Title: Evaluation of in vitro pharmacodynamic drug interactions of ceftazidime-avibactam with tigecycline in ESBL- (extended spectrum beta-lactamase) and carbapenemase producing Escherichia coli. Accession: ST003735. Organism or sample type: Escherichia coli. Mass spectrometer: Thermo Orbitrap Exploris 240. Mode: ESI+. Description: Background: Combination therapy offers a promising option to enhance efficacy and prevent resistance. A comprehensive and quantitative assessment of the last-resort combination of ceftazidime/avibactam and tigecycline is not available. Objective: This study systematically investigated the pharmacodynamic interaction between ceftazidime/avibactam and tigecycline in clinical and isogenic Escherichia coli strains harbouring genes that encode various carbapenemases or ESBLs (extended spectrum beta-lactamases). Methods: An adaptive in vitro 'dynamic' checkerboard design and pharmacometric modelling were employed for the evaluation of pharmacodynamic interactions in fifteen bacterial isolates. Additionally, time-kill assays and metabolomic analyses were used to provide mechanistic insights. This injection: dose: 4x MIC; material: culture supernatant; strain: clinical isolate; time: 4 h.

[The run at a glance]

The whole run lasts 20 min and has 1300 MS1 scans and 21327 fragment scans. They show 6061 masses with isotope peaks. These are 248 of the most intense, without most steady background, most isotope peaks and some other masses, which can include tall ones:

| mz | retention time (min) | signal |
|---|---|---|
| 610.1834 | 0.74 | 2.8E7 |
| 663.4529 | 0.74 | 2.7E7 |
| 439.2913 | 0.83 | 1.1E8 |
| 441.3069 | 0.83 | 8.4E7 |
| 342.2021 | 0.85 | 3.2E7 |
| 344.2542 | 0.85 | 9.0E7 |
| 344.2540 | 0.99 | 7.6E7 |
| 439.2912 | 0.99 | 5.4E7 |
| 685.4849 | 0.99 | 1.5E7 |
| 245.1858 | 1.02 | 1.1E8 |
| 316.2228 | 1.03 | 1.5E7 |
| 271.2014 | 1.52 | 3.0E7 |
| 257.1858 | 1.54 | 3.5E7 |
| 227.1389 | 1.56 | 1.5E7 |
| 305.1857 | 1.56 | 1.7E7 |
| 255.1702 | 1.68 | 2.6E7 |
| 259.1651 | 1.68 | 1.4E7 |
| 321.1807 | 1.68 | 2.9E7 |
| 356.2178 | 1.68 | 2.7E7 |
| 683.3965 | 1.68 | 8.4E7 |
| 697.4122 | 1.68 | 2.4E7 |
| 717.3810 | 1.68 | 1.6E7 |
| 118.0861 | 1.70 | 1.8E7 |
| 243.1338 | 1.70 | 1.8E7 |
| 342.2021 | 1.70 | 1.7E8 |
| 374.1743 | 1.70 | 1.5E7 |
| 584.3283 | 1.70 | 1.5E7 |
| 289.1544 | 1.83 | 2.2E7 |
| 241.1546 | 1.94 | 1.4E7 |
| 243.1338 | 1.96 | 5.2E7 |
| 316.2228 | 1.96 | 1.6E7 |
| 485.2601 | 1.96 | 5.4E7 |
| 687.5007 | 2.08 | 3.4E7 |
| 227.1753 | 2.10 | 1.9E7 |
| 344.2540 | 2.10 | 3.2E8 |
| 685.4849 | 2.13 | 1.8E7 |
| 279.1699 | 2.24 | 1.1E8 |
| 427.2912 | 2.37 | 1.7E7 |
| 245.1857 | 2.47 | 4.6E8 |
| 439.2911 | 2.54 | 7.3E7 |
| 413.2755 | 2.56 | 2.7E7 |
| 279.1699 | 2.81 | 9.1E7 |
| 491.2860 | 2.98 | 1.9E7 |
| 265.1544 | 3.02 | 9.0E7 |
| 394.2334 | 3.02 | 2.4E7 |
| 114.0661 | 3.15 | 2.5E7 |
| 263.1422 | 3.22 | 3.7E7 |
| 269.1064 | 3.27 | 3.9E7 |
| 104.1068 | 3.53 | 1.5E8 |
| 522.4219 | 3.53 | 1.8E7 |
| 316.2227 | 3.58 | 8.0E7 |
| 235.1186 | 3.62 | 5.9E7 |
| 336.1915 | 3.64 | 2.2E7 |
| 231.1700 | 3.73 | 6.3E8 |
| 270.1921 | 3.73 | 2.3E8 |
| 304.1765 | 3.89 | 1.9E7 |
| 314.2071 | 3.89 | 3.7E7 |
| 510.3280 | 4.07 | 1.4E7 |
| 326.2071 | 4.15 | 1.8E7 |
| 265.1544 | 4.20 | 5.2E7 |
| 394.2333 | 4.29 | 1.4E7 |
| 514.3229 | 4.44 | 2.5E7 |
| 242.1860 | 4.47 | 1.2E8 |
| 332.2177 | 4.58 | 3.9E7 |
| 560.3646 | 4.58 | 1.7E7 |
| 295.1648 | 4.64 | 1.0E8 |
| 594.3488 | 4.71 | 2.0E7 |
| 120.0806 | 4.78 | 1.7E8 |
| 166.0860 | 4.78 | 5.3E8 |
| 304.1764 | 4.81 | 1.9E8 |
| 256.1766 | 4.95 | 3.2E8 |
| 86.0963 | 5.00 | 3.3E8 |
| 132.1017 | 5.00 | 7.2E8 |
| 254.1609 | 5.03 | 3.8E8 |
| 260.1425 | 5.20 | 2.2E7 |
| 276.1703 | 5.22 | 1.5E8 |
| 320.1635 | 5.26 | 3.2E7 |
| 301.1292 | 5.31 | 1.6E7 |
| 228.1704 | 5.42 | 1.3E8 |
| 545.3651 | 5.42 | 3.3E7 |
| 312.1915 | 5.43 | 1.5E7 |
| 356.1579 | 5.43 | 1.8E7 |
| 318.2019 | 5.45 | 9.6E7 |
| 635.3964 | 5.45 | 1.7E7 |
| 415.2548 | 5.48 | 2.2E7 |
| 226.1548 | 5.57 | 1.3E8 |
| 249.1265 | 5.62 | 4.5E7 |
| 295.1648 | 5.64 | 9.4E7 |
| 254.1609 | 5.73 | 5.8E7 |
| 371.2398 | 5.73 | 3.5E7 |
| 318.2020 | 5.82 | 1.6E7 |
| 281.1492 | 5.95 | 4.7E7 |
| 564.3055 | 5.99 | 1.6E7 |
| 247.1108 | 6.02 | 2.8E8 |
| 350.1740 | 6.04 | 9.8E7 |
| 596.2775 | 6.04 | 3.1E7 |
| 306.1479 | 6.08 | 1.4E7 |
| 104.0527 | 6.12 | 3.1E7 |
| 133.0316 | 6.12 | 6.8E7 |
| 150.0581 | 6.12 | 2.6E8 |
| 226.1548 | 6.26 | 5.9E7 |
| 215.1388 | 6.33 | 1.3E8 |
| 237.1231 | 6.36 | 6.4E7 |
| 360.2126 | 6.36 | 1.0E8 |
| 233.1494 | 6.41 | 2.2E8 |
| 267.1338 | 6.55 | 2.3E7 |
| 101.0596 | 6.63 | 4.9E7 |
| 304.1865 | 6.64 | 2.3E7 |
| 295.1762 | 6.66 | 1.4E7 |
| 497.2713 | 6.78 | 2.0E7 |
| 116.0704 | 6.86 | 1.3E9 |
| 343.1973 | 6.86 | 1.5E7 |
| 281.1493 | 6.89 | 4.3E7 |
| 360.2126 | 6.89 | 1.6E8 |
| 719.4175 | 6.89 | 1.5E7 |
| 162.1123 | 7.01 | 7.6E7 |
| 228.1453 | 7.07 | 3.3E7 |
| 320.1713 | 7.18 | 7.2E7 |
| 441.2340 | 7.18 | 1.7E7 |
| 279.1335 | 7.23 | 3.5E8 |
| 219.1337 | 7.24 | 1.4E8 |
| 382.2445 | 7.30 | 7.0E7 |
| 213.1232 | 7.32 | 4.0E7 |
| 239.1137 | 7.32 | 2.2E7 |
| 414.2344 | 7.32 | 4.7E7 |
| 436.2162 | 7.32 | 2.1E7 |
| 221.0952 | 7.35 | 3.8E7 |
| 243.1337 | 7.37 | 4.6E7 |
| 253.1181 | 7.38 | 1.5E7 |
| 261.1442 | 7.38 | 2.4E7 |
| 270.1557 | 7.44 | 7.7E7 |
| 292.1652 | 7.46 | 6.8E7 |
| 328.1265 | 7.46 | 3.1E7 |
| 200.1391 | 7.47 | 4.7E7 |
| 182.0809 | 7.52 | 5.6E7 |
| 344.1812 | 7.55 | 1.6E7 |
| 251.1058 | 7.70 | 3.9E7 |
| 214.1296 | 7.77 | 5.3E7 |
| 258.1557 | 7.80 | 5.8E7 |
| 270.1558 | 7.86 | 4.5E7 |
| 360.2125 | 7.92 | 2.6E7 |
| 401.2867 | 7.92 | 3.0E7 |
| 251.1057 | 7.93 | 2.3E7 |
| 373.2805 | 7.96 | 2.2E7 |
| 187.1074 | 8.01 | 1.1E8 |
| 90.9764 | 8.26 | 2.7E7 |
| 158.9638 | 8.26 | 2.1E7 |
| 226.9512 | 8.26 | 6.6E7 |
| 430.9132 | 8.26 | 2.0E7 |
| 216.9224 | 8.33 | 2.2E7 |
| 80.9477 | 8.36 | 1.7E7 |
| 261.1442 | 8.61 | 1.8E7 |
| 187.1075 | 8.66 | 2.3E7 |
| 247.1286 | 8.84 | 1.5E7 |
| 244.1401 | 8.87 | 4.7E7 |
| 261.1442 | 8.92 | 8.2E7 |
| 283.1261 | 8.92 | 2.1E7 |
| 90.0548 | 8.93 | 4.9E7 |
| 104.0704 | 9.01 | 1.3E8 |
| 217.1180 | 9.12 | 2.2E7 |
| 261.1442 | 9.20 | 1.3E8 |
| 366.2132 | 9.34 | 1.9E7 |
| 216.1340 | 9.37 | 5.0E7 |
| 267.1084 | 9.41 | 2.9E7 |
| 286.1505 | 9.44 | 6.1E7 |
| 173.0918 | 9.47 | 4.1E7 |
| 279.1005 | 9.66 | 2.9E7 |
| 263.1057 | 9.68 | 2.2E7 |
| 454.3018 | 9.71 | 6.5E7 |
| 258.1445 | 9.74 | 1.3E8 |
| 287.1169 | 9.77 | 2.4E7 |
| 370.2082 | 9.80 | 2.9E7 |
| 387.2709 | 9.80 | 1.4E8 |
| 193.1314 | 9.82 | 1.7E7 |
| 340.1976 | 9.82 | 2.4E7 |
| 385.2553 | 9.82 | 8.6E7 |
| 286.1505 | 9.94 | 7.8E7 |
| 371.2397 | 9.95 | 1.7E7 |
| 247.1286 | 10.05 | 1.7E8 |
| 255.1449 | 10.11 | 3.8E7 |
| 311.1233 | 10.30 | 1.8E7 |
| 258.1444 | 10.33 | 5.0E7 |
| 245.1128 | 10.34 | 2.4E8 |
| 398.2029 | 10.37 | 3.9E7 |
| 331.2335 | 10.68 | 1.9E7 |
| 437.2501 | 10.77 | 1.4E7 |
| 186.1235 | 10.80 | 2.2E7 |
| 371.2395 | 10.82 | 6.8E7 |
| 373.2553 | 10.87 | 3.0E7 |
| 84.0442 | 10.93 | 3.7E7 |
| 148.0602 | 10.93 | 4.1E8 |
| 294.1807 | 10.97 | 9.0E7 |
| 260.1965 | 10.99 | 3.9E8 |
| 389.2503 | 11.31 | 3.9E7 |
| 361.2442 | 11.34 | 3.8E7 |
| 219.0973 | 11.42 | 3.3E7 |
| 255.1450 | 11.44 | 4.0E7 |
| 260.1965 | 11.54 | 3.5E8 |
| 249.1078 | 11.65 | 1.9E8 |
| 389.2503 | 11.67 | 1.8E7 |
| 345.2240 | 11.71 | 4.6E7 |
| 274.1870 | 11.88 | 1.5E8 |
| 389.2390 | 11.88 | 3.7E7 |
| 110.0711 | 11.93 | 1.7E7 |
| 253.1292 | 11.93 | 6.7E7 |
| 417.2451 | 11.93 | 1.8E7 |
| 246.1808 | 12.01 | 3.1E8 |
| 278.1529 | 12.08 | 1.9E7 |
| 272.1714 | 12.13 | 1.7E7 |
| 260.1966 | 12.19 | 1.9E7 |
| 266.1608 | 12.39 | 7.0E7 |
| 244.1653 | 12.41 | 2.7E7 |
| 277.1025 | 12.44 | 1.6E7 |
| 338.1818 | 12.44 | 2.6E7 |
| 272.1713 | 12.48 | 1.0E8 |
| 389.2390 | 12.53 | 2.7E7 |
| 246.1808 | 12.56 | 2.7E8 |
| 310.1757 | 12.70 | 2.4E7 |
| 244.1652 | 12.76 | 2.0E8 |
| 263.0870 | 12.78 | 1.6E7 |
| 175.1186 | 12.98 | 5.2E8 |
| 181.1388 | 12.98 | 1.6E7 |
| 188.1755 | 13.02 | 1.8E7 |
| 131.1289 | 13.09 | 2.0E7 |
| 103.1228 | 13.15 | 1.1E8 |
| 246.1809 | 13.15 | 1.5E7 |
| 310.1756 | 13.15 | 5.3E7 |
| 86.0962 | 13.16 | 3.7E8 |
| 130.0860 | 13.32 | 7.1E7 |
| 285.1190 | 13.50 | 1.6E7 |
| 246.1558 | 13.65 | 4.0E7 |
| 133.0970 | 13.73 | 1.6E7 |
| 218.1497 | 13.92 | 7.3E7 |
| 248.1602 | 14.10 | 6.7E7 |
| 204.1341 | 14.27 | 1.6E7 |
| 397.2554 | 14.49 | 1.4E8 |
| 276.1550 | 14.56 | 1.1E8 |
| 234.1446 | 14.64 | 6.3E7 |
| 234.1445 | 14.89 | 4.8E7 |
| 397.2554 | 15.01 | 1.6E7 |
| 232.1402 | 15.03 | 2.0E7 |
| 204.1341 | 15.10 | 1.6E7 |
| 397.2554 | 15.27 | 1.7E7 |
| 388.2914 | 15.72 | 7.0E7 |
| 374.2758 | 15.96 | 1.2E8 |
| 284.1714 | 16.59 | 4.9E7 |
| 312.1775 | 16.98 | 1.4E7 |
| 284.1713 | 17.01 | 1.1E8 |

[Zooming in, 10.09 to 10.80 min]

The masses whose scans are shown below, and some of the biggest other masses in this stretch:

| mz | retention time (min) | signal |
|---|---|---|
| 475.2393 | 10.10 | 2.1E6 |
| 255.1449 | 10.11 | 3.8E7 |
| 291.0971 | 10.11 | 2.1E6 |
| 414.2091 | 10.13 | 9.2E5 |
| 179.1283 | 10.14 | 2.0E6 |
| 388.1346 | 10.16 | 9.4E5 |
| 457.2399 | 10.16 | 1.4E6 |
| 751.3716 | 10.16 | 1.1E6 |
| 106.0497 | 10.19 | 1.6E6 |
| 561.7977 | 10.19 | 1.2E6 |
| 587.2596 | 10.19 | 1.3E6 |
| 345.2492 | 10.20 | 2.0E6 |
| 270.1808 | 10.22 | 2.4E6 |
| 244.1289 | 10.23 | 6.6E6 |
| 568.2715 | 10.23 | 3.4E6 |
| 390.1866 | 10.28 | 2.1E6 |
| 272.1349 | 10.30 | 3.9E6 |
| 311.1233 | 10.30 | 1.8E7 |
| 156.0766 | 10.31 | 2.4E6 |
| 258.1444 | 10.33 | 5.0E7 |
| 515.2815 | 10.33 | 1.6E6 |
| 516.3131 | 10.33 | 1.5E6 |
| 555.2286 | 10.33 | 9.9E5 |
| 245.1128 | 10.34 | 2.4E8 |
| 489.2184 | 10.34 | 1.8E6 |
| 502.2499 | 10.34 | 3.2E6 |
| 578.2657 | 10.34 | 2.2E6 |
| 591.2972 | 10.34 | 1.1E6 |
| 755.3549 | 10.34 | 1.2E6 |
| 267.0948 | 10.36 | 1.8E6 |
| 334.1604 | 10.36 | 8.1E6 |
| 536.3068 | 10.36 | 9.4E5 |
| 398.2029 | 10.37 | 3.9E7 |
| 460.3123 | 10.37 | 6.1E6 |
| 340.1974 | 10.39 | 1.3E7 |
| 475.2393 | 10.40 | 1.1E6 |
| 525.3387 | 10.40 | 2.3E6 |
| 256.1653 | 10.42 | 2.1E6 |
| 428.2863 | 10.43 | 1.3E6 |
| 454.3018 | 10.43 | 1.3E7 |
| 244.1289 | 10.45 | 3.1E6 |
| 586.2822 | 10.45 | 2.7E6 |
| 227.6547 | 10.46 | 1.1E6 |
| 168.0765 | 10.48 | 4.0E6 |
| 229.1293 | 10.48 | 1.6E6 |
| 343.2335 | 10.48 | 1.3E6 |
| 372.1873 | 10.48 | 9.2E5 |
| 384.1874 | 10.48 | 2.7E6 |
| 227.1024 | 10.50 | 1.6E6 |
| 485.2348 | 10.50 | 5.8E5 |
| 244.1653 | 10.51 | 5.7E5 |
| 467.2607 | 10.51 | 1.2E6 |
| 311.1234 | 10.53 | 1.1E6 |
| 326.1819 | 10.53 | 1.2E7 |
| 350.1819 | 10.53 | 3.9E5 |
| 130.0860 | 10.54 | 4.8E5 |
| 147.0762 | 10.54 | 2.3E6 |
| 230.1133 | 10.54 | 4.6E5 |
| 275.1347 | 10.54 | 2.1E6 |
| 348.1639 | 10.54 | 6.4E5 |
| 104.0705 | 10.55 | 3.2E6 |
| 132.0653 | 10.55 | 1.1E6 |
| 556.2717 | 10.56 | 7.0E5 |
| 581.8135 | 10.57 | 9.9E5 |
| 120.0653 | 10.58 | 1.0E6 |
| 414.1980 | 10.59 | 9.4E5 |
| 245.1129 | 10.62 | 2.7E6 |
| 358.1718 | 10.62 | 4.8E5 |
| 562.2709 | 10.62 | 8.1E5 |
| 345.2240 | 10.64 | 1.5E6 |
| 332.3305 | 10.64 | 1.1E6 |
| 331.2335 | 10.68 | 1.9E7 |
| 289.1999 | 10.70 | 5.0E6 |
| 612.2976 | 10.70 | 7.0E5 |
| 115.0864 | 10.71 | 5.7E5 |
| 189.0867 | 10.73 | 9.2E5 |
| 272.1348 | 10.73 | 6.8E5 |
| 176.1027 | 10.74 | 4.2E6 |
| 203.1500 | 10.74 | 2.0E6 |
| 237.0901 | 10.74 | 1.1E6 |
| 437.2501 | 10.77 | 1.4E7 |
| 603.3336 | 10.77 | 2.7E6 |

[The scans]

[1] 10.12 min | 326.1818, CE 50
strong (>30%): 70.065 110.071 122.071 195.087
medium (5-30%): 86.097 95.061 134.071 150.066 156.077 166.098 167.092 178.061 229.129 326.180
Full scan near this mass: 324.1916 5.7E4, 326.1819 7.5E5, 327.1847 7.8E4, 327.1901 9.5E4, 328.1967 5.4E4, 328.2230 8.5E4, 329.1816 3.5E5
Likely formula C14H23N5O4 ([M+H]+, ion C14H24N5O4+). Estimated probability 0.99. Likely class: Polypeptides.
Fragment ions: 70.065: C4H8N+ | 86.097: C5H12N+ | 95.061: C5H7N2+ | 110.071: C5H8N3+ | 122.071: C6H8N3+ | 134.071: C7H8N3+ (C7H16N2O4 lost) | 150.066: C7H8N3O+ (C7H16N2O3 lost) | 156.077: C6H10N3O2+ (C8H14N2O2 lost) | 166.098: C8H12N3O+ (C6H12N2O3 lost) | 167.092: C7H11N4O+ (C7H13NO3 lost) | 178.061: C8H8N3O2+ (C6H16N2O2 lost) | 195.087: C8H11N4O2+ (C6H13NO2 lost) | 229.129: C9H17N4O3+ (C5H7NO lost) | 326.180: C14H24N5O4+ (precursor)
Structure candidates for C14H23N5O4 [M+H]+, most likely first: CC(C)CC(NC(=O)C(Cc1cnc[nH]1)NC(=O)CN)C(=O)O 11% | CCC(C)C(NC(=O)C(Cc1cnc[nH]1)NC(=O)CN)C(=O)O 7% | other 82%

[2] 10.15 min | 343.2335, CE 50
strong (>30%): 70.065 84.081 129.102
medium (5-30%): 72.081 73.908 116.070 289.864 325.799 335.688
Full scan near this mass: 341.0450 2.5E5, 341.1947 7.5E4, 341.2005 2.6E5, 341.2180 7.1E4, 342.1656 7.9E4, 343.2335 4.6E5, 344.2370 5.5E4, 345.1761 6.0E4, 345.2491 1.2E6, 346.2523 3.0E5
[M+H]+ of C16H30N4O4; a weak lead is Lys-Val-Pro, CC(C)C(NC(=O)C(N)CCCCN)C(=O)N1CCCC1C(=O)O or something close to it. Estimated probability 0.50. Likely class: Carboxylic acids and derivatives.
Fragment ions: 70.065: C4H8N+ | 72.081: C4H10N+ | 84.081: C5H10N+ | 116.070: C5H10NO2+ | 129.102: C6H13N2O+
Structure candidates for C16H30N4O4 [M+H]+, most likely first: Lys-Val-Pro, CC(C)C(NC(=O)C(N)CCCCN)C(=O)N1CCCC1C(=O)O 38% | Val-Lys-Pro, CC(C)C(N)C(=O)NC(CCCCN)C(=O)N1CCCC1C(=O)O 3% | other 59%

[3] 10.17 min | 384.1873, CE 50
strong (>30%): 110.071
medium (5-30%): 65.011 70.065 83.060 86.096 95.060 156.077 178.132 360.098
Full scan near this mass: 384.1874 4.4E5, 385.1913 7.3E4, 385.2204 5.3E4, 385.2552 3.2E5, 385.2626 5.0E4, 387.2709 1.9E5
[M+H]+ of C16H25N5O6; a weak lead is CC(C)CC(NC(=O)C(N)Cc1cnc[nH]1)C(=O)NC(CC(=O)O)C(=O)O or something close to it. Estimated probability 0.52. Likely class: Polypeptides.
Fragment ions: 70.065: C4H8N+ | 83.060: C4H7N2+ | 86.096: C5H12N+ | 95.060: C5H7N2+ | 110.071: C5H8N3+ | 156.077: C6H10N3O2+
Structure candidates for C16H25N5O6 [M+H]+, most likely first: CC(C)CC(NC(=O)C(N)Cc1cnc[nH]1)C(=O)NC(CC(=O)O)C(=O)O 11% | CCC(C)C(NC(=O)C(N)Cc1cnc[nH]1)C(=O)NC(CC(=O)O)C(=O)O 6% | other 83%

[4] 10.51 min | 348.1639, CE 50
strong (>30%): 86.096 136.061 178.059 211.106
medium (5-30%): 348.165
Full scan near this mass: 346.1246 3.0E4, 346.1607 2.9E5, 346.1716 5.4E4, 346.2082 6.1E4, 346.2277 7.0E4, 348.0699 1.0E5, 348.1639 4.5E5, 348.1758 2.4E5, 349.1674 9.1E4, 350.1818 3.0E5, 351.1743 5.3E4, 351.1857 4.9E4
This mass peaks at the same time as that of scan 1, and together they fit one molecule, C14H23N5O4, as [M+H]+ there and [M+Na]+ here. [M+Na]+ of C14H23N5O4; a weak lead is CCC(C)C(NC(=O)CN)C(=O)NC(Cc1cnc[nH]1)C(=O)O or something close to it. Estimated probability 0.51. Likely class: Polypeptides. Another ion of the same compound would help confirm this.
Fragment ions: 86.096: C5H12N+ | 178.059: C6H9N3NaO2+ (C8H14N2O2 lost) | 211.106: C8H16N2NaO3+ (C6H7N3O lost) | 348.165: C14H23N5NaO4+ (precursor)

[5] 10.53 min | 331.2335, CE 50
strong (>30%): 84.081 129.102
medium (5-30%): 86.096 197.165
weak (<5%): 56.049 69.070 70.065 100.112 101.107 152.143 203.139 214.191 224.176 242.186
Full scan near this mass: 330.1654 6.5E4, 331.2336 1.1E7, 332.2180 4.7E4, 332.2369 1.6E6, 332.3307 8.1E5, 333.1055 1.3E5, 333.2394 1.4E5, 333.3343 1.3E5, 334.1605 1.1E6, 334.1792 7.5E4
[M+H]+ of C15H30N4O4; a weak lead is Lys-Ala-Leu, CC(C)CC(NC(=O)C(C)NC(=O)C(N)CCCCN)C(=O)O or something close to it. Estimated probability 0.52. Likely class: Polypeptides.
Fragment ions: 84.081: C5H10N+ | 86.096: C5H12N+ | 129.102: C6H13N2O+ | 197.165: C11H21N2O+ (C4H10N2O3 lost)

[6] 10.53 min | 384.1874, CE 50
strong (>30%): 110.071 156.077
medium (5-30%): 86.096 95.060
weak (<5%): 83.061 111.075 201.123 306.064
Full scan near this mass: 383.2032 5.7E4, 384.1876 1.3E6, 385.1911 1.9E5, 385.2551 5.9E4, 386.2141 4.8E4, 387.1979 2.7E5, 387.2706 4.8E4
[M+H]+ of C16H25N5O6; a weak lead is CC(C)CC(NC(=O)C(N)Cc1cnc[nH]1)C(=O)NC(CC(=O)O)C(=O)O or something close to it. Estimated probability 0.52. Likely class: Polypeptides.
Fragment ions: 83.061: C4H7N2+ | 86.096: C5H12N+ | 95.060: C5H7N2+ | 110.071: C5H8N3+ | 156.077: C6H10N3O2+ | 201.123: C9H17N2O3+ (C7H9N3O3 lost)
Structure candidates for C16H25N5O6 [M+H]+, most likely first: CC(C)CC(NC(=O)C(N)Cc1cnc[nH]1)C(=O)NC(CC(=O)O)C(=O)O 11% | CCC(C)C(NC(=O)C(N)Cc1cnc[nH]1)C(=O)NC(CC(=O)O)C(=O)O 6% | other 83%

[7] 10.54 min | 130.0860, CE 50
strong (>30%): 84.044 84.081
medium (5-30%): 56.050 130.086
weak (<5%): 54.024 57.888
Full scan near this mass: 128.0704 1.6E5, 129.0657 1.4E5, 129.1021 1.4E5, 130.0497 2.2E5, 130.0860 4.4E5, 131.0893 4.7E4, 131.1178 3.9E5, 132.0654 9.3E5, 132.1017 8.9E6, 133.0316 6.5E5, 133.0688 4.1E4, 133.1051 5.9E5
[M+H]+ of C6H11NO2; best candidate, uncertain: Pipecolic acid, O=C(O)C1CCCCN1. Estimated probability 0.70. Likely class: Carboxylic acids and derivatives.
Fragment ions: 56.050: C3H6N+ (C3H6O2 lost) | 84.044: C4H6NO+ (C2H6O lost) | 84.081: C5H10N+ (CH2O2 lost) | 130.086: C6H12NO2+ (precursor)
Structure candidates for C6H11NO2 [M+H]+, most likely first: Pipecolic acid, O=C(O)C1CCCCN1 70% | other 30%

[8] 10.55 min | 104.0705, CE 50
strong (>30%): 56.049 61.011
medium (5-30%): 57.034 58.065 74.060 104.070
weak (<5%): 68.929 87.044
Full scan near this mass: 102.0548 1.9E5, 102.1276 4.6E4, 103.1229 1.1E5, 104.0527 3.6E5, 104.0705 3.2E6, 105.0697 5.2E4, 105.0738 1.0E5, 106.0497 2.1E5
Likely formula C4H9NO2 ([M+H]+, ion C4H10NO2+). Estimated probability 0.86.
Fragment ions: 56.049: C3H6N+ (CH4O2 lost) | 57.034: C3H5O+ (CH5NO lost) | 58.065: C3H8N+ (CH2O2 lost) | 74.060: C3H8NO+ (CH2O lost) | 104.070: C4H10NO2+ (precursor)
Structure candidates for C4H9NO2 [M+H]+, most likely first: (3-aminooxetan-3-yl)methanol, NC1(CO)COC1 11% | other 89%

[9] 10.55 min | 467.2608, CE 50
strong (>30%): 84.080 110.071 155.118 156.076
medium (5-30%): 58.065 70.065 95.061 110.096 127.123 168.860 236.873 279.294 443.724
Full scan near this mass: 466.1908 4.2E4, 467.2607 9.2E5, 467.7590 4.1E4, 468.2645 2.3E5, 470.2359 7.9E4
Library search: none. No formula scored well. Fragments with one fitting formula: 155.118 C8H15N2O+, 127.123 C7H15N2+, 110.096 C7H12N+, 110.071 C5H8N3+, 84.080 C5H10N+, 70.065 C4H8N+, 58.065 C3H8N+.

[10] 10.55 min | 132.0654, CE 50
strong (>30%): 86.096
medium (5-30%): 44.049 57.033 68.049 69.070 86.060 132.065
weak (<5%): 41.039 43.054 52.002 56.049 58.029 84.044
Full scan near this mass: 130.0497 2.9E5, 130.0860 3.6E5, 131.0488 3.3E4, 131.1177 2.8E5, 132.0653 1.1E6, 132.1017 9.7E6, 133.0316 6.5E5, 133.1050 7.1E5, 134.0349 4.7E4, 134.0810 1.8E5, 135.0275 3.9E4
The ion is C5H10NO3+. Some main peaks are unassigned, so the spectrum may be mixed. The spectrum may be mixed.

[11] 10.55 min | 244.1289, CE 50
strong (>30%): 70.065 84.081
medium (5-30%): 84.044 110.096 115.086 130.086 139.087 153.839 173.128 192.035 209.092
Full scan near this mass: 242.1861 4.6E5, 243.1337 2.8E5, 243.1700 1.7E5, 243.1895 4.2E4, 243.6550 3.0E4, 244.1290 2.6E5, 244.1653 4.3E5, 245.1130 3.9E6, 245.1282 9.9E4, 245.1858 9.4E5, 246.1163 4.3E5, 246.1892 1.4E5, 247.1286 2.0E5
Likely formula C10H17N3O4 ([M+H]+, ion C10H18N3O4+). Estimated probability 0.73. Likely class: Carboxylic acids and derivatives. The spectrum may be mixed.
Fragment ions: 70.065: C4H8N+ (C6H10N2O4 lost) | 84.044: C4H6NO+ (C6H12N2O3 lost) | 84.081: C5H10N+ (C5H8N2O4 lost) | 110.096: C7H12N+ (C3H6N2O4 lost) | 115.086: C5H11N2O+ (C5H7NO3 lost) | 130.086: C6H12NO2+ (C4H6N2O2 lost) | 139.087: C7H11N2O+ (C3H7NO3 lost) | 173.128: C8H17N2O2+ (C2HNO2 lost) | 209.092: C10H13N2O3+ (H2O + NH3 lost)
Structure candidates for C10H17N3O4 [M+H]+, most likely first: Prolyl-Gamma-glutamate, NC(CCC(=O)NC(=O)C1CCCN1)C(=O)O 23% | Pro-Gln, NC(=O)CCC(NC(=O)C1CCCN1)C(=O)O 7% | other 70%

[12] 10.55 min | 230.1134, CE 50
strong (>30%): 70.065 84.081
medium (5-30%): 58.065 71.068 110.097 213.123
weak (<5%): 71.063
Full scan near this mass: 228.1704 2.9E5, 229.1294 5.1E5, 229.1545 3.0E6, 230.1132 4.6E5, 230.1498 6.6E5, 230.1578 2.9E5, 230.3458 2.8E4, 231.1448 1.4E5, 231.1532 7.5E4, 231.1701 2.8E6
The ion is C9H16N3O4+. Possibly formed in the source. Estimated probability 1.00.
Fragment ions: 58.065: C3H8N+ (C6H8N2O4 lost) | 70.065: C4H8N+ (C5H8N2O4 lost) | 84.081: C5H10N+ (C4H6N2O4 lost) | 110.097: C7H12N+ (C2H4N2O4 lost)

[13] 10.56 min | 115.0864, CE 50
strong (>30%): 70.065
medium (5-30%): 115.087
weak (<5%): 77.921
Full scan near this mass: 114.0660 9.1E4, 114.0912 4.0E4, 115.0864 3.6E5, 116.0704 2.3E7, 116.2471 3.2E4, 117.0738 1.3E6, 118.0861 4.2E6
The ion is C5H11N2O+. Estimated probability 0.98. Likely class: Carboxylic acids and derivatives. This scan alone may not settle the call.
Fragment ions: 70.065: C4H8N+ (CH3NO lost) | 115.087: C5H11N2O+ (precursor)

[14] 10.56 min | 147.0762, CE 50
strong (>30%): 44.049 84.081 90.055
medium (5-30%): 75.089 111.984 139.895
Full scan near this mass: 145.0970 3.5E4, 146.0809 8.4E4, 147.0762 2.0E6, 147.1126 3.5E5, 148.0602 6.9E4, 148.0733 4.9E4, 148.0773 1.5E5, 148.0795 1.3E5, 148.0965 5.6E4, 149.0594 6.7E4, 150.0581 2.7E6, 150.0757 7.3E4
The ion is C5H11N2O3+. Estimated probability 1.00. Likely class: Carboxylic acids and derivatives.
Fragment ions: 44.049: C2H6N+ (C3H5NO3 lost) | 90.055: C3H8NO2+ (C2H3NO lost)

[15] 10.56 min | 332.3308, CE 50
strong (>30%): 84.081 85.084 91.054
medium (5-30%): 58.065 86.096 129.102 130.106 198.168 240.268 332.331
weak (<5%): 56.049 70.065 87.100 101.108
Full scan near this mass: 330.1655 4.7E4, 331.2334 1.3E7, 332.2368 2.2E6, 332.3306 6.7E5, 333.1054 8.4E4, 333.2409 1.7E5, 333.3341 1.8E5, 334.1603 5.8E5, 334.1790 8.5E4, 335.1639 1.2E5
Likely Benzyl-dimethyl-tetradecylammonium, CCCCCCCCCCCCCC[N+](C)(C)Cc1ccccc1 or a close isomer (C23H42N, [M]+). Estimated probability 0.87. Likely class: Benzene and substituted derivatives. The spectrum may be mixed.
Fragment ions: 58.065: C3H8N+ | 70.065: C4H8N+ | 84.081: C5H10N+ | 86.096: C5H12N+ | 91.054: C7H7+ | 240.268: C16H34N+ (C7H8 lost) | 332.331: C23H42N+ (precursor)

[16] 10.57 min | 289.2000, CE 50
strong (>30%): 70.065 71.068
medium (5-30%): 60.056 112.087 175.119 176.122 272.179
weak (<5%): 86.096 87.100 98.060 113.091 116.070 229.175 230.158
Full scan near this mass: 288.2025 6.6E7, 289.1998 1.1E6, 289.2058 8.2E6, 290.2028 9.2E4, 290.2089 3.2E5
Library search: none. No formula scored well. Fragments with one fitting formula: 112.087 C5H10N3+, 70.065 C4H8N+. The spectrum may be mixed.

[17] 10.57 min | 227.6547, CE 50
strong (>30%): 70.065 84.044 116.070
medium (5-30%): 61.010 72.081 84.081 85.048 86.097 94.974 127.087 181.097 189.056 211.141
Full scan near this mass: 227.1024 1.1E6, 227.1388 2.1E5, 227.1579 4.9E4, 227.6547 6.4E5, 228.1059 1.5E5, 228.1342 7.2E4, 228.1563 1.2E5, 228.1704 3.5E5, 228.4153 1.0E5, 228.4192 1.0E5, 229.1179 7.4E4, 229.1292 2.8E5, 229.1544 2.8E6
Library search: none. No formula scored well.

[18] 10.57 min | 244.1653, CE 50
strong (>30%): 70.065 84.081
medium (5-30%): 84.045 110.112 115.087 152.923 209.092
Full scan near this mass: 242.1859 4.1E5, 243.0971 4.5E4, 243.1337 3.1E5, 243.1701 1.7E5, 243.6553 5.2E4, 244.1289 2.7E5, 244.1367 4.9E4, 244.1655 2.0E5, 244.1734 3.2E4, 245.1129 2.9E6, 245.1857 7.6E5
Best ion formula, uncertain: C11H22N3O3+. Estimated probability 0.80. Likely class: Carboxylic acids and derivatives. Possibly formed in the source. The spectrum may be mixed.
Fragment ions: 70.065: C4H8N+ (C7H14N2O3 lost) | 84.045: C4H6NO+ (C7H16N2O2 lost) | 84.081: C5H10N+ (C6H12N2O3 lost) | 115.087: C5H11N2O+ (C6H11NO2 lost)

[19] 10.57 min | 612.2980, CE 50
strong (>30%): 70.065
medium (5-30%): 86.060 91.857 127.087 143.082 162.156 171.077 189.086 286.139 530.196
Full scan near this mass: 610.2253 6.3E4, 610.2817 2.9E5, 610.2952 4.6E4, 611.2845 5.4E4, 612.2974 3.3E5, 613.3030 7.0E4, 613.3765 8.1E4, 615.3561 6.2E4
Best ion formula, uncertain: C26H42N7O10+. Estimated probability 0.78.
Fragment ions: 70.065: C4H8N+ | 86.060: C4H8NO+ | 127.087: C6H11N2O+ | 143.082: C6H11N2O2+ | 171.077: C7H11N2O3+ | 189.086: C7H13N2O4+ | 286.139: C12H20N3O5+

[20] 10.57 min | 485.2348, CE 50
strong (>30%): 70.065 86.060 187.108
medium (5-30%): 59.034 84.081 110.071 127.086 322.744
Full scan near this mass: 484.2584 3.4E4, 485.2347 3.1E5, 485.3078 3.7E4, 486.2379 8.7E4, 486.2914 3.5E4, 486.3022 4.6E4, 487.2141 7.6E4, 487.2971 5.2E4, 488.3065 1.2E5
Likely formula C20H32N6O8 ([M+H]+, ion C20H33N6O8+). Estimated probability 0.78. Likely class: Polypeptides.
Fragment ions: 70.065: C4H8N+ | 84.081: C5H10N+ | 86.060: C4H8NO+ | 110.071: C5H8N3+ | 127.086: C6H11N2O+ | 187.108: C8H15N2O3+

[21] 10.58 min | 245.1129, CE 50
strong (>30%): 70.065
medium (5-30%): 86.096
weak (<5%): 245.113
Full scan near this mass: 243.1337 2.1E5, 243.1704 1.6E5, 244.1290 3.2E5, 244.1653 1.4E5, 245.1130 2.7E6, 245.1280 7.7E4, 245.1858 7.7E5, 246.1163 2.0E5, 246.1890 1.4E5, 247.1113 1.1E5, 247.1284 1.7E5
[M+H]+ of C10H16N2O5; a weak lead is Prolylglutamic acid, O=C(O)CCC(NC(=O)C1CCCN1)C(=O)O or something close to it. Estimated probability 0.53. Likely class: Carboxylic acids and derivatives.
Fragment ions: 70.065: C4H8N+ (C6H9NO5 lost) | 86.096: C5H12N+ (C5H5NO5 lost) | 245.113: C10H17N2O5+ (precursor)

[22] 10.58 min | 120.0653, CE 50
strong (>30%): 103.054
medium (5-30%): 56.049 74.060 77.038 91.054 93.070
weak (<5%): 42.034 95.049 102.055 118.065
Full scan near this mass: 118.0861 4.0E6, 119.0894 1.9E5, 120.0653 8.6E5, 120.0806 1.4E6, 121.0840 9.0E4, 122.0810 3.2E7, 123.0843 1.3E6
The ion is C4H10NO3+. The spectrum may be mixed.

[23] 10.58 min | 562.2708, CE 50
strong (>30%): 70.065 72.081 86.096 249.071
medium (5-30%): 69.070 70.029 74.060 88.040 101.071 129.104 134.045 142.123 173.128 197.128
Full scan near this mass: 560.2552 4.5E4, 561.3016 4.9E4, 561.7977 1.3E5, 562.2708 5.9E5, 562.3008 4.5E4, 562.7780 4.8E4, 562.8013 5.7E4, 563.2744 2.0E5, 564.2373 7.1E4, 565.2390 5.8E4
The ion is C23H40N5O11+. Estimated probability 0.98.
Fragment ions: 69.070: C5H9+ | 70.029: C3H4NO+ | 70.065: C4H8N+ | 72.081: C4H10N+ | 74.060: C3H8NO+ | 86.096: C5H12N+ | 88.040: C3H6NO2+ | 101.071: C4H9N2O+ | 134.045: C4H8NO4+ | 142.123: C8H16NO+ | 173.128: C8H17N2O2+ | 197.128: C10H17N2O2+ | 249.071: C8H13N2O7+

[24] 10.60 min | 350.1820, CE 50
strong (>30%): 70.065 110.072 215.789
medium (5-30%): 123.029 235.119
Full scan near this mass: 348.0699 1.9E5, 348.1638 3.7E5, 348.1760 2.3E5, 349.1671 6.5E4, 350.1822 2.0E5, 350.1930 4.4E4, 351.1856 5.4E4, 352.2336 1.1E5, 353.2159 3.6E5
The ion is C16H24N5O4+. Estimated probability 0.91.
Fragment ions: 70.065: C4H8N+ | 110.072: C5H8N3+ | 235.119: C11H15N4O2+ (C5H9NO2 lost)

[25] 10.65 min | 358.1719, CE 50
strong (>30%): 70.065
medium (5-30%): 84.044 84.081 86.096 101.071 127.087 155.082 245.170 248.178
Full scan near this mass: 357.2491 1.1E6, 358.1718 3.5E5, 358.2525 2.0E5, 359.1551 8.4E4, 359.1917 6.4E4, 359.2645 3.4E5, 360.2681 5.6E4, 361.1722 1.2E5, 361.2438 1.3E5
Likely formula C14H23N5O6 ([M+H]+, ion C14H24N5O6+). Estimated probability 0.97. Likely class: Polypeptides.
Fragment ions: 70.065: C4H8N+ | 84.044: C4H6NO+ | 84.081: C5H10N+ | 86.096: C5H12N+ | 101.071: C4H9N2O+ | 127.087: C6H11N2O+ | 155.082: C7H11N2O2+

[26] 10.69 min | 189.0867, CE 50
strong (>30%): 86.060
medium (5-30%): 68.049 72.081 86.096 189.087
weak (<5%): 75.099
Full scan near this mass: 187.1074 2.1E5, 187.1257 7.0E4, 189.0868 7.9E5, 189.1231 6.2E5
Likely formula C7H12N2O4 ([M+H]+, ion C7H13N2O4+). Estimated probability 1.00. Likely class: Carboxylic acids and derivatives.
Fragment ions: 68.049: C4H6N+ (C3H7NO4 lost) | 72.081: C4H10N+ (C3H3NO4 lost) | 86.060: C4H8NO+ (C3H5NO3 lost) | 86.096: C5H12N+ (C2HNO4 lost) | 189.087: C7H13N2O4+ (precursor)
Structure candidates for C7H12N2O4 [M+H]+, most likely first: O=C(O)CNC(=O)C1CC(O)CN1 42% | other 58%

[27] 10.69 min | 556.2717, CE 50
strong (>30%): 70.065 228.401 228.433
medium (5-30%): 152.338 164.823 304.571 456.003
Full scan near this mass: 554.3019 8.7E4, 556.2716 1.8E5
The ion is C23H38N7O9+. This scan alone may not settle the call. Some main peaks are unassigned, so the spectrum may be mixed.

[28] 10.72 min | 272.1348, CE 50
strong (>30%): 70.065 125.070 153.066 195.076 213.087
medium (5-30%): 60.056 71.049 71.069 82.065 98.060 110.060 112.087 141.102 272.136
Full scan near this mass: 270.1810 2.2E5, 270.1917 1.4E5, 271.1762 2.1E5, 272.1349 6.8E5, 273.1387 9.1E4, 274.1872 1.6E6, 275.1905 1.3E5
Likely formula C10H17N5O4 ([M+H]+, ion C10H18N5O4+). Estimated probability 0.98. Likely class: Carboxylic acids and derivatives.
Fragment ions: 70.065: C4H8N+ | 71.049: C4H7O+ | 82.065: C5H8N+ (C5H10N4O4 lost) | 98.060: C5H8NO+ (C5H10N4O3 lost) | 110.060: C6H8NO+ (C4H10N4O3 lost) | 112.087: C5H10N3+ (C5H8N2O4 lost) | 125.070: C6H9N2O+ (C4H9N3O3 lost) | 141.102: C7H13N2O+ (C3H5N3O3 lost) | 153.066: C7H9N2O2+ (C3H9N3O2 lost) | 195.076: C9H11N2O3+ (CH7N3O lost) | 213.087: C9H13N2O4+ (CH5N3 lost) | 272.136: C10H18N5O4+ (precursor)
Structure candidates for C10H17N5O4 [M+H]+, most likely first: cyclo(L-arginyl-aspartyl), N=C(N)NCCCC1NC(=O)C(CC(=O)O)NC1=O 39% | other 61%

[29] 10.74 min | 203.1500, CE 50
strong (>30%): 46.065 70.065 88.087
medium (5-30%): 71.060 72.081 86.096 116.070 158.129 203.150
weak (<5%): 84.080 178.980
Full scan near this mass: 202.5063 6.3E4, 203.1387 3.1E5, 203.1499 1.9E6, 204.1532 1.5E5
Likely formula C8H18N4O2 ([M+H]+, ion C8H19N4O2+). Estimated probability 0.99. Likely class: Carboxylic acids and derivatives.
Fragment ions: 46.065: C2H8N+ (C6H11N3O2 lost) | 70.065: C4H8N+ (C4H11N3O2 lost) | 71.060: C3H7N2+ (C5H12N2O2 lost) | 72.081: C4H10N+ (C4H9N3O2 lost) | 86.096: C5H12N+ (C3H7N3O2 lost) | 88.087: C3H10N3+ (C5H9NO2 lost) | 116.070: C5H10NO2+ (C3H9N3 lost) | 158.129: C7H16N3O+ (CH3NO lost) | 203.150: C8H19N4O2+ (precursor)

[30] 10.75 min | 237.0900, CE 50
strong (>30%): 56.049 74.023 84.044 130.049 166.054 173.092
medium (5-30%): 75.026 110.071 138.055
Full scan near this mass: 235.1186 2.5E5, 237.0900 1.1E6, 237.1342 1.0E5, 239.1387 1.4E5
Likely formula C8H16N2O4S ([M+H]+, ion C8H17N2O4S+). Estimated probability 1.00. Likely class: Carboxylic acids and derivatives.
Fragment ions: 56.049: C3H6N+ (C5H11NO4S lost) | 74.023: C2H4NO2+ (C6H13NO2S lost) | 84.044: C4H6NO+ (C4H11NO3S lost) | 130.049: C5H8NO3+ (C3H9NOS lost) | 138.055: C7H8NO2+ | 166.054: C5H12NO3S+ (C3H5NO lost) | 173.092: C7H13N2O3+ (CH4OS lost)
Structure candidates for C8H16N2O4S [M+H]+, most likely first: 2-(2-aminopropanoylamino)-4-methylsulfinylbutanoic acid, CC(N)C(=O)NC(CCS(C)=O)C(=O)O 28% | other 72%

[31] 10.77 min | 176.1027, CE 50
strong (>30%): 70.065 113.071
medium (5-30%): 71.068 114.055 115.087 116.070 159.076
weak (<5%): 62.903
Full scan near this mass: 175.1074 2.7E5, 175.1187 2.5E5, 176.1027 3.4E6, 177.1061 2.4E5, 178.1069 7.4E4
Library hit: Citrulline; C6H13N3O3; [M+H]+; N=C(O)NCCCC(N)C(=O)O. (Organic acids and derivatives / Carboxylic acids and derivatives).
Fragment ions: 70.065: C4H8N+ (C2H6N2O3 lost) | 113.071: C5H9N2O+ (CH5NO2 lost) | 114.055: C5H8NO2+ (CH6N2O lost) | 115.087: C5H11N2O+ (CH3NO2 lost) | 116.070: C5H10NO2+ (piece *CCCC(N)C(=O)O) | 159.076: C6H11N2O3+ (NH3 lost)

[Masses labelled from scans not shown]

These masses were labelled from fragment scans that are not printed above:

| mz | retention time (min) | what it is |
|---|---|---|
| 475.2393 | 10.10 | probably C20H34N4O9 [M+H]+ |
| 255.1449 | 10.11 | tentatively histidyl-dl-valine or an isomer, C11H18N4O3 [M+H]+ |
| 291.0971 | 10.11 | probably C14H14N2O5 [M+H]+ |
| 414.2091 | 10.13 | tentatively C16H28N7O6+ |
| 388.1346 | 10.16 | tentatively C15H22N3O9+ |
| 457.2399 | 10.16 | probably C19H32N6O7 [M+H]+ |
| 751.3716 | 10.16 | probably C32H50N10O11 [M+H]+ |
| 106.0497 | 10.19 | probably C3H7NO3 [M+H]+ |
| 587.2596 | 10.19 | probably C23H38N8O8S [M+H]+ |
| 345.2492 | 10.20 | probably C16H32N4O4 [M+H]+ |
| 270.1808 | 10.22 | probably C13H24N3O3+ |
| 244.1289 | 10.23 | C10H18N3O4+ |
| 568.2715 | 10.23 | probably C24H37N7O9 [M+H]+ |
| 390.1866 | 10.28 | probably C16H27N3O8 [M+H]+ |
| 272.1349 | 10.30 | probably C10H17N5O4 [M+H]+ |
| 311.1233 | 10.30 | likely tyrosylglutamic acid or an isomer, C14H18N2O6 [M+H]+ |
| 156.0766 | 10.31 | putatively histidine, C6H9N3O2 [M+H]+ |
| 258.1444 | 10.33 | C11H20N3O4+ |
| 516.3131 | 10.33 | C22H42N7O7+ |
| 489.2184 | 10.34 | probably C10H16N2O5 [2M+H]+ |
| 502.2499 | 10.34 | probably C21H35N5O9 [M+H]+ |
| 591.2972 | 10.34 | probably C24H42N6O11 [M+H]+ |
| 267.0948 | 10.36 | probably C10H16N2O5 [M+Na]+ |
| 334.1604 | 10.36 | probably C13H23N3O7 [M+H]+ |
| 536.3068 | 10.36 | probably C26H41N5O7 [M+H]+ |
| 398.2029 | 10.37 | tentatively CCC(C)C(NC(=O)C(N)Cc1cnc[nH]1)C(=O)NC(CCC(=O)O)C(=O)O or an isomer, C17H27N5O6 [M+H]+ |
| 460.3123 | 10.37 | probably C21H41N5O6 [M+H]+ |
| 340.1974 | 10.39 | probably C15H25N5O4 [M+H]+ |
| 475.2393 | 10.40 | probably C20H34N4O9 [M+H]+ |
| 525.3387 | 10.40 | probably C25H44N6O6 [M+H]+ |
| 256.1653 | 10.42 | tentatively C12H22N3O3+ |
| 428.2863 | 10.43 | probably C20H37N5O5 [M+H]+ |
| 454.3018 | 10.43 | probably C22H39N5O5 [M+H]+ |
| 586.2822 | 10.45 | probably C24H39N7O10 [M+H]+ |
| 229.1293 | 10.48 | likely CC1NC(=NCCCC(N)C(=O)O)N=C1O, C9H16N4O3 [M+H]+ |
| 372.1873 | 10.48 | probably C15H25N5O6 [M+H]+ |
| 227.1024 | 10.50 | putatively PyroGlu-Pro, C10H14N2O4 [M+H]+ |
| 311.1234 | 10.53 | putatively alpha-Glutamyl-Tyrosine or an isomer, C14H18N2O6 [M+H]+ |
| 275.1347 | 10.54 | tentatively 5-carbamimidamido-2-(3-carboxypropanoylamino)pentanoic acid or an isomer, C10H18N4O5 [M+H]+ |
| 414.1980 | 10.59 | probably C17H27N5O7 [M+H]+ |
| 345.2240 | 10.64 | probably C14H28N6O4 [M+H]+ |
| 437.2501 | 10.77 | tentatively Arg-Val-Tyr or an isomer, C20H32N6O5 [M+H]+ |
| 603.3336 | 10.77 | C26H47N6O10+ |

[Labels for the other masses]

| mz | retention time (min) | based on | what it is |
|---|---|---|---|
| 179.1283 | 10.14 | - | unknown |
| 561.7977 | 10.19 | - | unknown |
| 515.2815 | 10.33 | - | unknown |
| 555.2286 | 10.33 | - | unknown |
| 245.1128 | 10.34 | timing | probably [M+H]+ of the molecule that gives 267.0948 (C10H16N2O5) |
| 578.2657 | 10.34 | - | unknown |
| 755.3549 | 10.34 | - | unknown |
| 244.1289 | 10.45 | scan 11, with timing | probably [M+NH4]+ of the molecule that gives 227.1024 (putatively PyroGlu-Pro) |
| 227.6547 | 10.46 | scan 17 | unknown |
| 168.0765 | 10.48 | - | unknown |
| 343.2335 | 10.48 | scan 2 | tentatively Lys-Val-Pro or an isomer, C16H30N4O4 [M+H]+ |
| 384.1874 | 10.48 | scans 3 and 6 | tentatively CC(C)CC(NC(=O)C(N)Cc1cnc[nH]1)C(=O)NC(CC(=O)O)C(=O)O or an isomer, C16H25N5O6 [M+H]+ |
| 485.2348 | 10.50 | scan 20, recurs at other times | probably C20H32N6O8 [M+H]+ (perhaps background, or a peak's tail) |
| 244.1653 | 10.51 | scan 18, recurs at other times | tentatively C11H22N3O3+ (the spectrum may be mixed) (perhaps background, or a peak's tail) |
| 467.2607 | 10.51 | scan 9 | unknown |
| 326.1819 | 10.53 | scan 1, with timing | probably [M+H]+ of the molecule that gives 348.1639 (tentatively CCC(C)C(NC(=O)CN)C(=O)NC(Cc1cnc[nH]1)C(=O)O or an isomer) |
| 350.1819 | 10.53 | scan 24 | C16H24N5O4+ |
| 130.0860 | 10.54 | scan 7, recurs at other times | tentatively Pipecolic acid, C6H11NO2 [M+H]+ (perhaps background, or a peak's tail) |
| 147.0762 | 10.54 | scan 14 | C5H11N2O3+ |
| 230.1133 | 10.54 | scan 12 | C9H16N3O4+ |
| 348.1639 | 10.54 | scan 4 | tentatively CCC(C)C(NC(=O)CN)C(=O)NC(Cc1cnc[nH]1)C(=O)O or an isomer, C14H23N5O4 [M+Na]+ |
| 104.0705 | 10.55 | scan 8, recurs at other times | probably C4H9NO2 [M+H]+ (perhaps background, or a peak's tail) |
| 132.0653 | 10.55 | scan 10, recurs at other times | probably C5H10NO3+ (the spectrum may be mixed) (perhaps background, or a peak's tail) |
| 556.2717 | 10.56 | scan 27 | probably C23H38N7O9+ (the spectrum may be mixed) |
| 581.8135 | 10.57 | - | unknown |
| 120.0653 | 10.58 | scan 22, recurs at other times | probably C4H10NO3+ (the spectrum may be mixed) (perhaps background, or a peak's tail) |
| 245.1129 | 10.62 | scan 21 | tentatively Prolylglutamic acid or an isomer, C10H16N2O5 [M+H]+ |
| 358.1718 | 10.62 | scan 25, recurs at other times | probably C14H23N5O6 [M+H]+ (perhaps background, or a peak's tail) |
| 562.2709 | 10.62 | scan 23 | C23H40N5O11+ |
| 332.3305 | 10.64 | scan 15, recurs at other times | likely Benzyl-dimethyl-tetradecylammonium or an isomer, C23H42N [M]+ (the spectrum may be mixed), usually a lab contaminant (perhaps background, or a peak's tail) |
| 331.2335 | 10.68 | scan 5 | tentatively Lys-Ala-Leu or an isomer, C15H30N4O4 [M+H]+ |
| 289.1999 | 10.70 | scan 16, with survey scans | probably an isotope peak of 288.2025 |
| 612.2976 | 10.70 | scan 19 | tentatively C26H42N7O10+ |
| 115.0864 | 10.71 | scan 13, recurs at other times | probably C5H11N2O+ (perhaps background, or a peak's tail) |
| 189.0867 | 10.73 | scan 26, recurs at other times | probably C7H12N2O4 [M+H]+ (perhaps background, or a peak's tail) |
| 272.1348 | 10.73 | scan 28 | probably C10H17N5O4 [M+H]+ |
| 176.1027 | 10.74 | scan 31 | putatively Citrulline, C6H13N3O3 [M+H]+ |
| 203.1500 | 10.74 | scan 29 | probably C8H18N4O2 [M+H]+ |
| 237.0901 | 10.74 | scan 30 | probably C8H16N2O4S [M+H]+ |

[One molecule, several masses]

- At 10.36 min, 2 masses probably come from one molecule, C10H16N2O5: 267.0948 [M+Na]+ and 245.1128 [M+H]+.
- At 10.50 min, 2 masses probably come from one molecule, putatively PyroGlu-Pro (C10H14N2O4): 227.1024 [M+H]+ and 244.1289 [M+NH4]+.
- At 10.54 min, 2 masses probably come from one molecule, tentatively CCC(C)C(NC(=O)CN)C(=O)NC(Cc1cnc[nH]1)C(=O)O or an isomer (C14H23N5O4): 348.1639 [M+Na]+ and 326.1819 [M+H]+.